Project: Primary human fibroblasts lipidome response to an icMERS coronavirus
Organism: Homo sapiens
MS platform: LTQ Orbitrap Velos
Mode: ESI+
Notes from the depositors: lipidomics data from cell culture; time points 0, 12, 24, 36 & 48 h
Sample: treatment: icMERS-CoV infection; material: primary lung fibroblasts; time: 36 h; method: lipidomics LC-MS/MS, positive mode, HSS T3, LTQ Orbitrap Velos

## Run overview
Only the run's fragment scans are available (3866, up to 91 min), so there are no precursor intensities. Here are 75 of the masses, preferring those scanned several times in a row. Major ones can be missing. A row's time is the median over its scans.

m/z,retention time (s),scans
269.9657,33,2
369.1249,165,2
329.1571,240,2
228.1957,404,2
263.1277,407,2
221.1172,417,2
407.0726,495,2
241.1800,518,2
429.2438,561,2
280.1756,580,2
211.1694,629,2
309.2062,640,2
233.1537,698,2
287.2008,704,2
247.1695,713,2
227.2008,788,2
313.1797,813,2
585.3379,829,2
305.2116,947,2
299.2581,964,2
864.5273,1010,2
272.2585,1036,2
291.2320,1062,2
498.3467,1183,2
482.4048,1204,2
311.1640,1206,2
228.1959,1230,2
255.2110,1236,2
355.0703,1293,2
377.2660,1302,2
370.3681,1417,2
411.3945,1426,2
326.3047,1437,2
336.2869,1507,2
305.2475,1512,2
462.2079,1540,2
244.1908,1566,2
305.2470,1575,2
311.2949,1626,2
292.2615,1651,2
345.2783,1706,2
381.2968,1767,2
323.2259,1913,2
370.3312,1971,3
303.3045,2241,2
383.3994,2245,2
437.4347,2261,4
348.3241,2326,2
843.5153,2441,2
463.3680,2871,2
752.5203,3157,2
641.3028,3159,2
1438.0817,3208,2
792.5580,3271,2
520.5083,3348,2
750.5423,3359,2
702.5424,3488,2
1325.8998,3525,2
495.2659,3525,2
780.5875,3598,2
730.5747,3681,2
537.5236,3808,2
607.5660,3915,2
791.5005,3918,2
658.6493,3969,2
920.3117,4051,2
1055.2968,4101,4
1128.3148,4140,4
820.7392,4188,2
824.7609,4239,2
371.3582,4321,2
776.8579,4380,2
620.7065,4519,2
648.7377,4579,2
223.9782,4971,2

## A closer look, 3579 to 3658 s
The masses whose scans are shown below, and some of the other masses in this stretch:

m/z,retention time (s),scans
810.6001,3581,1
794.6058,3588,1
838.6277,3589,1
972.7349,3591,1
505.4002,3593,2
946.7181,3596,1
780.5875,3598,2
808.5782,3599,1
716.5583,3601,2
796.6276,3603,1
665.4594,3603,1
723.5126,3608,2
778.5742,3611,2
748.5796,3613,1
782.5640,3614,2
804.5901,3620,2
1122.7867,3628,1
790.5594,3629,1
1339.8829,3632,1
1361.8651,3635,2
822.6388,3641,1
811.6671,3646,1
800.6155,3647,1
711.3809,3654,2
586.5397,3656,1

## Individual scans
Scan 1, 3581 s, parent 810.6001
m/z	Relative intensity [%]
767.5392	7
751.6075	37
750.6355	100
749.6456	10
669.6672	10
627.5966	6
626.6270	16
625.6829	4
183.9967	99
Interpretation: Ion formula probably C46H85NO8P+. Some main peaks are unassigned, so the spectrum may be mixed.

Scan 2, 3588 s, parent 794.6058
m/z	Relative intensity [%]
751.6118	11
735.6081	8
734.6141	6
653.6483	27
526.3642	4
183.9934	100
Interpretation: Ion formula probably C46H85NO7P+. This scan alone may not settle the call.

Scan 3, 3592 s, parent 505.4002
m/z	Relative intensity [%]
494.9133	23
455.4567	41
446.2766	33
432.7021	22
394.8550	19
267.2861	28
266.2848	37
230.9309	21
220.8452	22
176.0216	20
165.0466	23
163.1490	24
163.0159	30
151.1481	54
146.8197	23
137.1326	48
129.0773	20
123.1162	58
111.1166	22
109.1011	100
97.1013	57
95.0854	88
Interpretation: Ion formula probably C30H53N2O4+.
Annotated peaks:
- m/z 95.0854 C7H11+
- m/z 97.1013 C7H13+
- m/z 109.1011 C8H13+
- m/z 111.1166 C8H15+
- m/z 123.1162 C9H15+
- m/z 137.1326 C10H17+
- m/z 151.1481 C11H19+
- m/z 163.1490 C12H19+
- m/z 266.2848 C18H36N+

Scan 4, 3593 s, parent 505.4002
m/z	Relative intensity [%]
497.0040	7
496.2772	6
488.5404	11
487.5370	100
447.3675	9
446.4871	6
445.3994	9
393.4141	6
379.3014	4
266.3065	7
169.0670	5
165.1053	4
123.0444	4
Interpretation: Ion formula probably C30H53N2O4+. This scan alone may not settle the call.

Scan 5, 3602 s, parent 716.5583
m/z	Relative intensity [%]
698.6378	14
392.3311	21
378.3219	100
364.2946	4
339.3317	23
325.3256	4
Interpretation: Ion formula probably C40H79NO7P+.

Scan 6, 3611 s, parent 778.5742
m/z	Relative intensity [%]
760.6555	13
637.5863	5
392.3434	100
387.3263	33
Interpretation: Ion formula C45H81NO7P+; adduct and structure open. Class: Glycerophospholipids. This scan alone may not settle the call.
Annotated peaks:
- m/z 387.3263 C26H43O2+

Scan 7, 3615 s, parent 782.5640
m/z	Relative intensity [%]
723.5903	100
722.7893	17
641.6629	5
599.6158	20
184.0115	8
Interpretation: Ion formula C42H82NNaO8P+; adduct and structure open. This scan alone may not settle the call. Some main peaks are unassigned, so the spectrum may be mixed.

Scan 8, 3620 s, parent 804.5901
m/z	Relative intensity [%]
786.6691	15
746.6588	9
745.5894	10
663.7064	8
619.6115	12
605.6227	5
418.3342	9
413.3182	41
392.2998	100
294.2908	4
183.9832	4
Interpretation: Ion formula probably C47H83NO7P+.

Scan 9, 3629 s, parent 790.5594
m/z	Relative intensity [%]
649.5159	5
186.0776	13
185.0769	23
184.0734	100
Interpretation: Tentatively the lipid PS 36:1 (C42H80NO10P, [M+H]+). The call may need more than this one scan.
Annotated peaks:
- m/z 184.0734 C5H15NO4P+
- m/z 649.5159 C36H74O7P+

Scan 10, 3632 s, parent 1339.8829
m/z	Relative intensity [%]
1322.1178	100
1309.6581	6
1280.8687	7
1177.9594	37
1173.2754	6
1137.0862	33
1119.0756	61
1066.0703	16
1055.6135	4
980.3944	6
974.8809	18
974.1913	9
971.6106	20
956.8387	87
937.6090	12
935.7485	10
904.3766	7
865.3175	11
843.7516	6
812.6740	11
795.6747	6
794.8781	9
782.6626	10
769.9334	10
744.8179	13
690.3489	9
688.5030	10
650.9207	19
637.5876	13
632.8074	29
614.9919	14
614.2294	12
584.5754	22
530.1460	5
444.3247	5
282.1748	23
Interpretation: Ion formula probably C68H127N2O23+. Another ion of the same compound would help confirm this. Some main peaks are unassigned, so the spectrum may be mixed.

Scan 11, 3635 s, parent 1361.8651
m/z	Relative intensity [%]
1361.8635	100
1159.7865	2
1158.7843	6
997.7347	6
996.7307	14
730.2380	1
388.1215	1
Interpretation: Ion C68H126N2NaO23+, likely [M+Na]+ of C68H126N2O23; structure open.
Annotated peaks:
- m/z 388.1215 C14H23NNaO10+
- m/z 1158.7843 C60H113NNaO18+
- m/z 1361.8635 C68H126N2NaO23+ precursor
Chance of each structure for C68H126N2O23 [M+Na]+:
- Gb4Cer d18:1/24:0, CCCCCCCCCCCCCC=CC(O)C(COC1OC(CO)C(OC2OC(CO)C(OC3OC(CO)C(O)C(OC4OC(CO)C(O)C(O)C4NC(C)=O)C3O)C(O)C2O)C(O)C1O)NC(=O)CCCCCCCCCCCCCCCCCCCCCCC: 0.12
- something else: 0.88

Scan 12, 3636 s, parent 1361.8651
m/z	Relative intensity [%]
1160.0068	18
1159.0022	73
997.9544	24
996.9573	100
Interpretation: [M+Na]+ of C68H126N2O23; a weak lead is CCCCCCCCCCCCCC=CC(O)C(COC1OC(CO)C(OC2OC(CO)C(OC3OC(CO)C(O)C(O)C3NC(C)=O)C(OC3OC(CO)C(O)C(O)C3O)C2O)C(O)C1O)NC(=O)CCCCCCCCCCCCCCCCCCCCCCC or something close to it. This scan alone may not settle the call.

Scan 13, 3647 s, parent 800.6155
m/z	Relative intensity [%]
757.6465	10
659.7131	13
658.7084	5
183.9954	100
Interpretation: Ion formula probably C45H87NO8P+. This scan alone may not settle the call.

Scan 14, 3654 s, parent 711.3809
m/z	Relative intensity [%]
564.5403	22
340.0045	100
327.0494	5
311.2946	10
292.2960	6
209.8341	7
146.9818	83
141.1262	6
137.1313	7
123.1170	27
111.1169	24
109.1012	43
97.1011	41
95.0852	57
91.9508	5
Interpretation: Low-mass fragments fit 123.1170 C9H15+, 111.1169 C8H15+, 109.1012 C8H13+, 97.1011 C7H13+, 95.0852 C7H11+.

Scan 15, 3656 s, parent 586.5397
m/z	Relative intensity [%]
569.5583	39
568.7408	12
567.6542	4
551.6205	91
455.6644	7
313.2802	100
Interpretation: Ion formula probably C35H72NO5+. Some main peaks are unassigned, so the spectrum may be mixed.

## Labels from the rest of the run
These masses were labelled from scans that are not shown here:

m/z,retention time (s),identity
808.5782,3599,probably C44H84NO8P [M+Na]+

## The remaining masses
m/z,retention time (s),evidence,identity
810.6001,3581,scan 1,tentatively C46H85NO8P+ (the spectrum may be mixed)
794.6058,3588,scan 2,tentatively C46H85NO7P+
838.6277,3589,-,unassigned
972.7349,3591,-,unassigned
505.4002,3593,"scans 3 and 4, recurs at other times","tentatively C30H53N2O4+ (perhaps background, or a peak's tail)"
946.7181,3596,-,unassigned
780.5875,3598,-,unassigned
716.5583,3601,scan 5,tentatively C40H79NO7P+
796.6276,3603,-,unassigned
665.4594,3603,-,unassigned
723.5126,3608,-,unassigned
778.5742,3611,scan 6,probably C45H81NO7P+
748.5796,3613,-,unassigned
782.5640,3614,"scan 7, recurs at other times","probably C42H82NNaO8P+ (the spectrum may be mixed) (perhaps background, or a peak's tail)"
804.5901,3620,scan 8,tentatively C47H83NO7P+
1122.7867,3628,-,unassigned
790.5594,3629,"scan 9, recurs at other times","tentatively PS 36:1, C42H80NO10P [M+H]+ (perhaps background, or a peak's tail)"
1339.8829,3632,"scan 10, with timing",probably [M+H]+ of the molecule that gives 1361.8651 (C68H126N2O23)
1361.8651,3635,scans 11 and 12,"tentatively CCCCCCCCCCCCCC=CC(O)C(COC1OC(CO)C(OC2OC(CO)C(OC3OC(CO)C(O)C(O)C3NC(C)=O)C(OC3OC(CO)C(O)C(O)C3O)C2O)C(O)C1O)NC(=O)CCCCCCCCCCCCCCCCCCCCCCC or an isomer, C68H126N2O23 [M+Na]+"
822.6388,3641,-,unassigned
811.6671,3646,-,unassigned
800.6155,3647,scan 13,tentatively C45H87NO8P+
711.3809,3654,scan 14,unassigned
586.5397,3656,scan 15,tentatively C35H72NO5+ (the spectrum may be mixed)

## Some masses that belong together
- At 3635 s, 2 masses probably come from one molecule, tentatively CCCCCCCCCCCCCC=CC(O)C(COC1OC(CO)C(OC2OC(CO)C(OC3OC(CO)C(O)C(O)C3NC(C)=O)C(OC3OC(CO)C(O)C(O)C3O)C2O)C(O)C1O)NC(=O)CCCCCCCCCCCCCCCCCCCCCCC or an isomer (C68H126N2O23): 1361.8651 [M+Na]+ and 1339.8829 [M+H]+.